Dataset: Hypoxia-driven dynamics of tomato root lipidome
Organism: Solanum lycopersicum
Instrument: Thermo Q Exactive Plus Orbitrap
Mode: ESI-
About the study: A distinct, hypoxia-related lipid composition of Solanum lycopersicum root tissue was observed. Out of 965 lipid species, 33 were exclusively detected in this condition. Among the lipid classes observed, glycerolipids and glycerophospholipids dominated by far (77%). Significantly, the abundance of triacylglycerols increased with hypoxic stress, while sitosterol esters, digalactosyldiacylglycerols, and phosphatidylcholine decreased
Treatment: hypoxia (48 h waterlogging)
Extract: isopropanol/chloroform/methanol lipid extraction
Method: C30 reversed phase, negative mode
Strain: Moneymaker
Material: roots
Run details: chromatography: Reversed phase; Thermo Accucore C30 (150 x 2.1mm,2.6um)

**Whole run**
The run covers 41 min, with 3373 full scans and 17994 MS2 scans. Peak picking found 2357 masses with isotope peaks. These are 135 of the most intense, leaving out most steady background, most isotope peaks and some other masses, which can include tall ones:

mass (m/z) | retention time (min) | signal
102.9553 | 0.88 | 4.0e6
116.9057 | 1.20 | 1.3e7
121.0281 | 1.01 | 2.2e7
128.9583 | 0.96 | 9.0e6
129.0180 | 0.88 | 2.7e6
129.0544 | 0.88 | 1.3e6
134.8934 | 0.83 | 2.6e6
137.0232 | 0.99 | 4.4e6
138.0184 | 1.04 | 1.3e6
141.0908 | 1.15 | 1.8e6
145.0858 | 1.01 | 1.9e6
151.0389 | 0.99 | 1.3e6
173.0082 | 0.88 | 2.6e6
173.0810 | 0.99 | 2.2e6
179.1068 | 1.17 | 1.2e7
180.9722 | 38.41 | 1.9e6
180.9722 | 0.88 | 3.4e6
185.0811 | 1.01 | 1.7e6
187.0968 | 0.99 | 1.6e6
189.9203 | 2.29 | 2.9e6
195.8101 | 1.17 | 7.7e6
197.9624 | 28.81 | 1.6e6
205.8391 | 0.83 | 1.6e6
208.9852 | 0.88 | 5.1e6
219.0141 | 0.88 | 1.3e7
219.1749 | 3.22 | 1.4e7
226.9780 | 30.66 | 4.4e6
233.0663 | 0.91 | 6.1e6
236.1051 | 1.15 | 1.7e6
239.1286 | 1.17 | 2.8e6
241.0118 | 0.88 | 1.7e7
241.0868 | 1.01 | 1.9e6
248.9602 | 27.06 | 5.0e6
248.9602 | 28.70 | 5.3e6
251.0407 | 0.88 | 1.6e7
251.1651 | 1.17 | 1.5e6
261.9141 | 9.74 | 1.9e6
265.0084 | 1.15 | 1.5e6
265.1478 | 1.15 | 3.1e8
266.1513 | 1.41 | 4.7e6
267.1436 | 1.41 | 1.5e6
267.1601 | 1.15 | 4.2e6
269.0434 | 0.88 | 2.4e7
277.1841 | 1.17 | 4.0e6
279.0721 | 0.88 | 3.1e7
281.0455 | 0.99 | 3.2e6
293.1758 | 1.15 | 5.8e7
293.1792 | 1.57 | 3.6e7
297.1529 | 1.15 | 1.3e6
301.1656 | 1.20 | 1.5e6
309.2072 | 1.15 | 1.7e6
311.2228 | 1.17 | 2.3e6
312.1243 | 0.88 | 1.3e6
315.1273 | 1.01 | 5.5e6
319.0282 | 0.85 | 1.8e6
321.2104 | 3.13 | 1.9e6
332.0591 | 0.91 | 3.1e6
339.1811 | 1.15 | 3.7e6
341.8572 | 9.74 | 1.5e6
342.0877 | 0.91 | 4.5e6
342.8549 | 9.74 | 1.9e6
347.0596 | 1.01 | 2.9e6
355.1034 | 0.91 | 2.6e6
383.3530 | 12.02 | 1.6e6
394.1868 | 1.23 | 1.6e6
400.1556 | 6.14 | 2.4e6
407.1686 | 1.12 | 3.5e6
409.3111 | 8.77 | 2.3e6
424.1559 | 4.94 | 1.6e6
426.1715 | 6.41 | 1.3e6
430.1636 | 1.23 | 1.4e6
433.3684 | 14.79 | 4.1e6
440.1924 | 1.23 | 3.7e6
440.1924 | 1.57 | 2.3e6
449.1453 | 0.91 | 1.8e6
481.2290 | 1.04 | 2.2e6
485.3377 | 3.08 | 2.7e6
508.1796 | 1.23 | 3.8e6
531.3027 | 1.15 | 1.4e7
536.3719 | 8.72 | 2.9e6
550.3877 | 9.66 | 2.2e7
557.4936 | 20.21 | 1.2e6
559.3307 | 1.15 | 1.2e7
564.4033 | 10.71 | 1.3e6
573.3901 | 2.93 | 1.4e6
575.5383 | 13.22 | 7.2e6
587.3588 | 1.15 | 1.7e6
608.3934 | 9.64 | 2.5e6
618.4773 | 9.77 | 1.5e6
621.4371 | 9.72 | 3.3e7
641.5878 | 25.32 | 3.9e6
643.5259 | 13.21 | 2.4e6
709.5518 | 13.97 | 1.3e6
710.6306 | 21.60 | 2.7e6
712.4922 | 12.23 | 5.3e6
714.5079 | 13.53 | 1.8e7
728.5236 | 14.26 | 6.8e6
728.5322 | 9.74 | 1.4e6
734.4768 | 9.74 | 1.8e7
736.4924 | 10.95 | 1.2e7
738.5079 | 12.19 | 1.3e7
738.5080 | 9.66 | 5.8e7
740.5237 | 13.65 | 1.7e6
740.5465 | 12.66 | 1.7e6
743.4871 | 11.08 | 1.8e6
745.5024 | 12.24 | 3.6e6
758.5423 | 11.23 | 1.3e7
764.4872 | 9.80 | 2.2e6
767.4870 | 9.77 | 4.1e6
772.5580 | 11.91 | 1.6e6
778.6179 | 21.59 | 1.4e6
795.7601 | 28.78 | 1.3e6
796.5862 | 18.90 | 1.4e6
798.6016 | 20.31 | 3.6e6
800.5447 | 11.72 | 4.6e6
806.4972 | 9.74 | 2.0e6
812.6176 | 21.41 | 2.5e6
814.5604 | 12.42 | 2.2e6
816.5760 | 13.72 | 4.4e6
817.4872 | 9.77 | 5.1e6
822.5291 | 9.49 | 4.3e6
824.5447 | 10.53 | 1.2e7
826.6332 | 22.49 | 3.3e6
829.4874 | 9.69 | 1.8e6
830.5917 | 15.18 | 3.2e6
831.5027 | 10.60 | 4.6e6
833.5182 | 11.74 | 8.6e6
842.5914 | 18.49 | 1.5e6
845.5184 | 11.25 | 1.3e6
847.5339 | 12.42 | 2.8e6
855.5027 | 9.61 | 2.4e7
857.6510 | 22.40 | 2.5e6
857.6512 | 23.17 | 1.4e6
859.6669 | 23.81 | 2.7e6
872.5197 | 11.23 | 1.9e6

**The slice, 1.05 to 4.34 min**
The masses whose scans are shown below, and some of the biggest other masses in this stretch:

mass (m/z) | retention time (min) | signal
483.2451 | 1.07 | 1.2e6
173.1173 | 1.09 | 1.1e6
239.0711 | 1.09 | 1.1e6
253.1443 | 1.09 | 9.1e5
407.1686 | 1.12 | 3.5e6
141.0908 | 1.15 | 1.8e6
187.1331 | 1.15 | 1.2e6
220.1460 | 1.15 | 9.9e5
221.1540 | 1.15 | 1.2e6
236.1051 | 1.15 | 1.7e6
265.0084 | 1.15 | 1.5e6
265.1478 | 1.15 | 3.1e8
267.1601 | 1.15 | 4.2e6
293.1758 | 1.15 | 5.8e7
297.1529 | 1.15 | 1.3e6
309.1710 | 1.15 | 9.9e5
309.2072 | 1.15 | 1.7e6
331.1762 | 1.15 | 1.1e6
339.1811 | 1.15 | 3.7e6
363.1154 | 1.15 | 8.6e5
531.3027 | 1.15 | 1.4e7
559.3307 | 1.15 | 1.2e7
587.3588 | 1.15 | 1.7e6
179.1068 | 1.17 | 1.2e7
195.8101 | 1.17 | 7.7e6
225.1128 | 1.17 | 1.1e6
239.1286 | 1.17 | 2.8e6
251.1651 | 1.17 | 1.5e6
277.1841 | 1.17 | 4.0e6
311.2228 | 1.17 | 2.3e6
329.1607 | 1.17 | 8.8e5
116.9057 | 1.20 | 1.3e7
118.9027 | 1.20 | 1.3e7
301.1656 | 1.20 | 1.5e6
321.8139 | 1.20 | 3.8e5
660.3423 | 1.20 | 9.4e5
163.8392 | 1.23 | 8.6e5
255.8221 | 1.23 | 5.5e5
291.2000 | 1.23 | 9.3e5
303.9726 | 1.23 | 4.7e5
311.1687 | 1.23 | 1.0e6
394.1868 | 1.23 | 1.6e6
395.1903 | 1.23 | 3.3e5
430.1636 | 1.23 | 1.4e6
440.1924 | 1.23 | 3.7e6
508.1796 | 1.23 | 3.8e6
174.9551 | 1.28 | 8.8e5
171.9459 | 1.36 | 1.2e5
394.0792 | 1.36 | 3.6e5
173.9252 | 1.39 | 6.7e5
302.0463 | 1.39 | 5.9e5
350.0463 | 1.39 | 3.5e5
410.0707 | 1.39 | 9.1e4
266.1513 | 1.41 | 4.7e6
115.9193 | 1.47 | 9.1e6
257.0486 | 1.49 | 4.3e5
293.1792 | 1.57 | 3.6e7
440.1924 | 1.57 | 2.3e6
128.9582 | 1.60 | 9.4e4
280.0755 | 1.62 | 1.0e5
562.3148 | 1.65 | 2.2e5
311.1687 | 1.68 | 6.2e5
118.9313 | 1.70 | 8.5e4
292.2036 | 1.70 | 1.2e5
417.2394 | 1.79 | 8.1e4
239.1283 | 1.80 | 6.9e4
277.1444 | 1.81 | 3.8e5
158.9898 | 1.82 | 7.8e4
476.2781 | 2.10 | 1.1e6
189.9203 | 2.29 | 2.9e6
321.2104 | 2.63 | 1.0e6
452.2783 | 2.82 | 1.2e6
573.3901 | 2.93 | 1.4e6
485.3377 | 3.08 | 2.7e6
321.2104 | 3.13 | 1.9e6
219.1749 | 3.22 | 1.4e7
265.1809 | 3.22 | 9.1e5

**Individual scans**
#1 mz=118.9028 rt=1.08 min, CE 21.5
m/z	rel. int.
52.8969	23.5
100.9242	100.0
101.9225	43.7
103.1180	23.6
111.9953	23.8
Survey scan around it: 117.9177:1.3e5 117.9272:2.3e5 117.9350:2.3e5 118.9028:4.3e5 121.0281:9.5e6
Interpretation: Likely inorganic or metal-containing ion.

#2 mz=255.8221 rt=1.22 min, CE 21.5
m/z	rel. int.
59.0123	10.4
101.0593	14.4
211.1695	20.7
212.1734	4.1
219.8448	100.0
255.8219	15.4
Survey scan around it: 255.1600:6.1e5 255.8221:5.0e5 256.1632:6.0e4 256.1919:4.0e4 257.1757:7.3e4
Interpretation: Likely inorganic or metal-containing ion. The spectrum may be mixed.

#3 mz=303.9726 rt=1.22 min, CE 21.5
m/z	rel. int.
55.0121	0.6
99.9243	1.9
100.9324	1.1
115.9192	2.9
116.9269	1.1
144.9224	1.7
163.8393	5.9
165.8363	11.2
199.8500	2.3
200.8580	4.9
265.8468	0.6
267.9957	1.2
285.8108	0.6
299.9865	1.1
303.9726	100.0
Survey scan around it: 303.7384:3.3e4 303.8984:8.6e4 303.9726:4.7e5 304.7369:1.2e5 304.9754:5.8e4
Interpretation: Likely inorganic or metal-containing ion.

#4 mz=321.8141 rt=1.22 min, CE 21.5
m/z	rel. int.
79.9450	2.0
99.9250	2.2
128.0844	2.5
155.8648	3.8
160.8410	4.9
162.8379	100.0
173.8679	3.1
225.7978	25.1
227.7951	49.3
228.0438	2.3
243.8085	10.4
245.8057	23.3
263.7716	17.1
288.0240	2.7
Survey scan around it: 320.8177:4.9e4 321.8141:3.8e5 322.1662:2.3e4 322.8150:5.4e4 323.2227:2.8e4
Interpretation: Likely inorganic or metal-containing ion.

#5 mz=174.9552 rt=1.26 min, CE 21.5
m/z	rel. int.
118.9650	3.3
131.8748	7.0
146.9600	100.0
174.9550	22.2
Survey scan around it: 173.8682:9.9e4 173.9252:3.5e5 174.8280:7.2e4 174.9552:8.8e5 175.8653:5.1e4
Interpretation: Likely inorganic or metal-containing ion.

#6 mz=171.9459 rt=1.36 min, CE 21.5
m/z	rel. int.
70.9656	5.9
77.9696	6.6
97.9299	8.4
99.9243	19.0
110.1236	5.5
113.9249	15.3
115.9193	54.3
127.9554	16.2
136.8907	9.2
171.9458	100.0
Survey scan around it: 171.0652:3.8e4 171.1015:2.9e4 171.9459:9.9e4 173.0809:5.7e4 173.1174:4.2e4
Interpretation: Likely inorganic or metal-containing ion.

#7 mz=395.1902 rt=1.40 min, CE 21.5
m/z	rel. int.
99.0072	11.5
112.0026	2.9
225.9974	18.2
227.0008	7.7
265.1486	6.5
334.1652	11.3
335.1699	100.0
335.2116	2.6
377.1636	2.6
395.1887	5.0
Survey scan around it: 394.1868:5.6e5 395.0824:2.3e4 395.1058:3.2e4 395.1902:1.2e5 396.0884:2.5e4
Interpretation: Tentative composition C20H28NO7-. What was isolated is the M+1 isotope of that ion.

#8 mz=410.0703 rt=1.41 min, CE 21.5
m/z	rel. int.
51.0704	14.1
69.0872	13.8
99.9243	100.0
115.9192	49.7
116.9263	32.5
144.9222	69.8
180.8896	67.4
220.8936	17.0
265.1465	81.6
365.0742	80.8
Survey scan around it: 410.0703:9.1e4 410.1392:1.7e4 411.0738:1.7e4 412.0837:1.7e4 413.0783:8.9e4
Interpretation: Likely inorganic or metal-containing ion.

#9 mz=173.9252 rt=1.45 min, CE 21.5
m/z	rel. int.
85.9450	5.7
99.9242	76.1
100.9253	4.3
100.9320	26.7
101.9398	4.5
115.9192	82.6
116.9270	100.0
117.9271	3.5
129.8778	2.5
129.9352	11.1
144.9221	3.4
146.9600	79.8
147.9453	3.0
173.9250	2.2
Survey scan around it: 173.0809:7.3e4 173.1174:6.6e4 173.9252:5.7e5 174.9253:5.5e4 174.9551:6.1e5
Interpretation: Likely inorganic or metal-containing ion.

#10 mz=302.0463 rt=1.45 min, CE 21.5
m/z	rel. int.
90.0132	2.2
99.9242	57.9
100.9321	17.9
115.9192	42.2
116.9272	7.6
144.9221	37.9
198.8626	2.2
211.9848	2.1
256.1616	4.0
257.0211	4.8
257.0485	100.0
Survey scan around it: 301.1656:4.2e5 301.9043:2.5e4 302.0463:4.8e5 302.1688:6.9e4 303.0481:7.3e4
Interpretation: Likely inorganic or metal-containing ion.

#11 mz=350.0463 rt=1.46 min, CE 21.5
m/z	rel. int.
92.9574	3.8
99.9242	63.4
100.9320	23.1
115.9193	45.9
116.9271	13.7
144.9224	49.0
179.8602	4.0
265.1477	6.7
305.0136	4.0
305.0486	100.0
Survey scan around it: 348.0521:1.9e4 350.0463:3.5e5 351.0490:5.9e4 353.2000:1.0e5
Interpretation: Likely inorganic or metal-containing ion.

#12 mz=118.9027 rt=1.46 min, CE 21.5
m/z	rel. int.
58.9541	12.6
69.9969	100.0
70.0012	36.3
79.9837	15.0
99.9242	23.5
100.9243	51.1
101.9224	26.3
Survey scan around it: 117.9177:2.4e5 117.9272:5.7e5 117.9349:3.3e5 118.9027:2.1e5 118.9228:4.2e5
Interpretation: Likely inorganic or metal-containing ion. This scan alone may not settle the call. The spectrum may be mixed.

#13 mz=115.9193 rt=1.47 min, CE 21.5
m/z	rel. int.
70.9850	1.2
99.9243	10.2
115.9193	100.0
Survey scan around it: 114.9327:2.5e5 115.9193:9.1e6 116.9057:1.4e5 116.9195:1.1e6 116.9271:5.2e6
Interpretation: Likely inorganic or metal-containing ion. This scan alone may not settle the call.

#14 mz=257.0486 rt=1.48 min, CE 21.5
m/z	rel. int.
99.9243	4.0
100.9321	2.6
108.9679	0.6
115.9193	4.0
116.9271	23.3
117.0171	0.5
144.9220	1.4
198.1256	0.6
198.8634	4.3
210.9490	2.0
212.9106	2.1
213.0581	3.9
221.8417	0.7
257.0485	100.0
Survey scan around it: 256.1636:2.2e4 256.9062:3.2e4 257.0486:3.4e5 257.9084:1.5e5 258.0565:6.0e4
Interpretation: Likely inorganic or metal-containing ion.

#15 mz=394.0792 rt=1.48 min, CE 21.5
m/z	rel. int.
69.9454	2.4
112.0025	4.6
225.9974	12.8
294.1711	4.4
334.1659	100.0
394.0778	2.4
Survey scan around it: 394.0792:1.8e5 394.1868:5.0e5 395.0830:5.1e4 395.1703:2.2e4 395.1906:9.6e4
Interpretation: Composition C18H12N5O6-; not identified further. This scan alone may not settle the call. Some main peaks are unassigned, so the spectrum may be mixed. The spectrum may be mixed.

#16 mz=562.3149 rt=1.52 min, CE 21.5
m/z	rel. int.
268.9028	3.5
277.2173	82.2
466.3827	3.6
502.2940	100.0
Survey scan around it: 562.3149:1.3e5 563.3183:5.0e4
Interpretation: Likely the lipid LPC 18:3 (C26H48NO7P, [M+HCOO]-).
Peak assignments: m/z 277.2173 C18H29O2-; m/z 502.2940 C25H45NO7P-

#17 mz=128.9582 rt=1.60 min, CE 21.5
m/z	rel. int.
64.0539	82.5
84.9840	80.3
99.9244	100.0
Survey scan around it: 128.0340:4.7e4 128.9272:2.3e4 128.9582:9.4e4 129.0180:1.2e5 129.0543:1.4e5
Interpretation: Likely inorganic or metal-containing ion. This scan alone may not settle the call. The spectrum may be mixed.

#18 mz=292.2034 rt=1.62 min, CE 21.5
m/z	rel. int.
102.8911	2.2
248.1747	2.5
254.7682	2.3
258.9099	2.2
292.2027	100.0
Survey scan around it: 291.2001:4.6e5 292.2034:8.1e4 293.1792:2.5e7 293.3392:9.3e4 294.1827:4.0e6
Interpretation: Tentative composition C15H31O3S-. What was isolated is the M+1 isotope of that ion.

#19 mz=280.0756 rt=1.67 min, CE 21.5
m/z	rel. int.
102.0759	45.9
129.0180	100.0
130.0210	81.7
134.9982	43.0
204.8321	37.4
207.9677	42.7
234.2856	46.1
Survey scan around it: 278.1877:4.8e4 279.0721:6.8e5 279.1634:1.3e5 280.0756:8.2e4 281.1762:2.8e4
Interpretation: Tentative composition C10H15O9-. What was isolated is the M+1 isotope of that ion.

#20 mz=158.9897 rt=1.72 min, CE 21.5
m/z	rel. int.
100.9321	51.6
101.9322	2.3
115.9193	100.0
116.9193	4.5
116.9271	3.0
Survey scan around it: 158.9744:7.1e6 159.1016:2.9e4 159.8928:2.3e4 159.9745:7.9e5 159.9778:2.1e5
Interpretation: Likely inorganic or metal-containing ion. The spectrum may be mixed.

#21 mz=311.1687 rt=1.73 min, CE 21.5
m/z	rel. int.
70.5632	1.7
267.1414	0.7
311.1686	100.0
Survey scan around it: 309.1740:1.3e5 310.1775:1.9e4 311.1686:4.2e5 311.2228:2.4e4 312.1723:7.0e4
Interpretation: Tentative composition C17H27O3S-. This scan alone may not settle the call.

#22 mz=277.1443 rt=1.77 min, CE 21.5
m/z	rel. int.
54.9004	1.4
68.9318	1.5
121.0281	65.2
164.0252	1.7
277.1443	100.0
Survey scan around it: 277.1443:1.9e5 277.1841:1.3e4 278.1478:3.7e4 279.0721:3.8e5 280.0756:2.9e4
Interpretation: Tentative composition C16H21O4-.

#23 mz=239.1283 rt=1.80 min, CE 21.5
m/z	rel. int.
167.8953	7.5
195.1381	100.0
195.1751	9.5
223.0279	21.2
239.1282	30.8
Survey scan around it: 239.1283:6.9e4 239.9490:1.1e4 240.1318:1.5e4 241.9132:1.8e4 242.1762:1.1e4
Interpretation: Tentative composition C13H19O4-. This scan alone may not settle the call.
Peak assignments: m/z 195.1381 C12H19O2-; m/z 239.1282 C13H19O4- precursor

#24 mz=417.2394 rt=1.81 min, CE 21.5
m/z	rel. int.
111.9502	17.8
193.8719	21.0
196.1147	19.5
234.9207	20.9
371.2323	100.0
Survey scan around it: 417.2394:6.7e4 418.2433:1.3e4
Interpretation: Tentative composition C23H33N2O5-.

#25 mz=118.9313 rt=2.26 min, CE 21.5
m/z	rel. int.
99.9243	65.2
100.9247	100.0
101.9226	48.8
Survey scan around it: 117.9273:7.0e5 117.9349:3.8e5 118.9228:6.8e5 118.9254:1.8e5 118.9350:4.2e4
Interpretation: Likely inorganic or metal-containing ion. The spectrum may be mixed.

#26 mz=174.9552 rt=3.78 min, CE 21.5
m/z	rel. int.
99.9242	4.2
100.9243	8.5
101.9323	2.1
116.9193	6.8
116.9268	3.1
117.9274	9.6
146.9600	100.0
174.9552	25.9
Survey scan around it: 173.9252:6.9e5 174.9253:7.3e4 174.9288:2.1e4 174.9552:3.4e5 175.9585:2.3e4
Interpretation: Likely inorganic or metal-containing ion.

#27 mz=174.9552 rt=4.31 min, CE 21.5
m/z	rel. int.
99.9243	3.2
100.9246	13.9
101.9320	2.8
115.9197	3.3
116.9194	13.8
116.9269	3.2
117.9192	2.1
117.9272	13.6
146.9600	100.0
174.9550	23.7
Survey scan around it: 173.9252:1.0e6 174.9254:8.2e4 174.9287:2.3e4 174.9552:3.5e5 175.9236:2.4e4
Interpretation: Likely inorganic or metal-containing ion.

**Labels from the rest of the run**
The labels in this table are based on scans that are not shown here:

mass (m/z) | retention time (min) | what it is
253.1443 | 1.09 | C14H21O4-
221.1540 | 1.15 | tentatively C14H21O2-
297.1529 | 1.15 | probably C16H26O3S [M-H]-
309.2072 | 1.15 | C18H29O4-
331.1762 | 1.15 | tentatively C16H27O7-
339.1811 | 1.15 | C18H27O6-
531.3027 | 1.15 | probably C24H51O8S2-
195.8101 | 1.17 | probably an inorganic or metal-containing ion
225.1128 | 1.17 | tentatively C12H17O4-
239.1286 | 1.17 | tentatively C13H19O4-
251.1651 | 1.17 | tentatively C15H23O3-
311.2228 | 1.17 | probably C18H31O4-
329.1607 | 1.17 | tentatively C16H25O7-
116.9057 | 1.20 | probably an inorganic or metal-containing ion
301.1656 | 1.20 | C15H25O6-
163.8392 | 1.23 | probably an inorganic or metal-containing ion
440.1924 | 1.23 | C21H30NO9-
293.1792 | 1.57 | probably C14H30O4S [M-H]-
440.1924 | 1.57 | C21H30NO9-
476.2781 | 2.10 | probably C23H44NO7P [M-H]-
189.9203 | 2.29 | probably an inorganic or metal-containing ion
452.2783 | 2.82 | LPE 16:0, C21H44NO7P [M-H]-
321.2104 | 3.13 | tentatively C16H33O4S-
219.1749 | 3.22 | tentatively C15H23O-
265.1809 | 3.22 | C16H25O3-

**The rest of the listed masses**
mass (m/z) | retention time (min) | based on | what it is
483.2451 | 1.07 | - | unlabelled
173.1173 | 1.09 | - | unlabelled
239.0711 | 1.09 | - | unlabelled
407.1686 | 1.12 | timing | probably [M+HCOO+HCOONa]- of the molecule that gives 339.1811 (C17H26O4)
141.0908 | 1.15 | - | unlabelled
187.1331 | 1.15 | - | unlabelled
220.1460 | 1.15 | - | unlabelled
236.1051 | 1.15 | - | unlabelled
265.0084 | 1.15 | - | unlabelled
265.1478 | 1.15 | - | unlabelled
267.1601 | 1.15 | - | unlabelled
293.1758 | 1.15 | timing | probably [M-H]- of the molecule that gives 339.1811 (C17H26O4)
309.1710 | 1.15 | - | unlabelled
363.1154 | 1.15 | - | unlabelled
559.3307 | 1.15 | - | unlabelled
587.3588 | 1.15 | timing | probably [2M-H]- of the molecule that gives 339.1811 (C17H26O4)
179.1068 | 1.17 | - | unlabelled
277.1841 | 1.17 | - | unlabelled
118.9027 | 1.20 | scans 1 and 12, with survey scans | probably an isotope peak of 116.9057
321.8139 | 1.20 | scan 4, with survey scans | probably an isotope peak of 319.8170
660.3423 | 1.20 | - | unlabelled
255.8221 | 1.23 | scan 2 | probably an inorganic or metal-containing ion
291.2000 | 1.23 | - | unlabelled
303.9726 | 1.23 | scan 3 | probably an inorganic or metal-containing ion
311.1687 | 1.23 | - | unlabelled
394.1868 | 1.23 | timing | probably [M-H]- of the molecule that gives 440.1924 (C20H29NO7)
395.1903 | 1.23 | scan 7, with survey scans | probably an isotope peak of 394.1868
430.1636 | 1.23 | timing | probably [M+Cl]- of the molecule that gives 440.1924 (C20H29NO7)
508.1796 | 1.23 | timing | probably [M+HCOO+HCOONa]- of the molecule that gives 440.1924 (C20H29NO7)
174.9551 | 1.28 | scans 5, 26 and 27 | probably an inorganic or metal-containing ion
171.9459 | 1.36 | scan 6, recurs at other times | probably an inorganic or metal-containing ion (perhaps background, or a peak's tail)
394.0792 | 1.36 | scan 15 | probably C18H12N5O6- (the spectrum may be mixed)
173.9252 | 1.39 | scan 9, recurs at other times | probably an inorganic or metal-containing ion (perhaps background, or a peak's tail)
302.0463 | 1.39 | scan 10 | probably an inorganic or metal-containing ion
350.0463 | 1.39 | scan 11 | probably an inorganic or metal-containing ion
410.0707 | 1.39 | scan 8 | probably an inorganic or metal-containing ion
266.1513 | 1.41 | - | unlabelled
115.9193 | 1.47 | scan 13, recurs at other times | probably an inorganic or metal-containing ion (perhaps background, or a peak's tail)
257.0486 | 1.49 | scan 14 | probably an inorganic or metal-containing ion
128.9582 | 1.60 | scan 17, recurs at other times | probably an inorganic or metal-containing ion (perhaps background, or a peak's tail)
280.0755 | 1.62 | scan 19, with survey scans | probably an isotope peak of 279.0721
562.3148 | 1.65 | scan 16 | likely LPC 18:3, C26H48NO7P [M+HCOO]-
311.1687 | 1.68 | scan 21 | tentatively C17H27O3S-
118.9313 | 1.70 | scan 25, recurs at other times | probably an inorganic or metal-containing ion (perhaps background, or a peak's tail)
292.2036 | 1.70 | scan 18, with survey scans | probably an isotope peak of 291.2001
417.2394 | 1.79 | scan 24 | tentatively C23H33N2O5-
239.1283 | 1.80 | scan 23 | tentatively C13H19O4-
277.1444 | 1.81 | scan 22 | tentatively C16H21O4-
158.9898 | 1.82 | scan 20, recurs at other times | probably an inorganic or metal-containing ion (perhaps background, or a peak's tail)
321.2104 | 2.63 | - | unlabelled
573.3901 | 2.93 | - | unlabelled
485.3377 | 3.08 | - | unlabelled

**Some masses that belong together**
- At 1.15 min, 4 masses probably come from one molecule, C17H26O4: 339.1811 [M+HCOO]-, 293.1758 [M-H]-, 407.1686 [M+HCOO+HCOONa]- and 587.3588 [2M-H]-.
- At 1.23 min, 4 masses probably come from one molecule, C20H29NO7: 440.1924 [M+HCOO]-, 394.1868 [M-H]-, 430.1636 [M+Cl]- and 508.1796 [M+HCOO+HCOONa]-.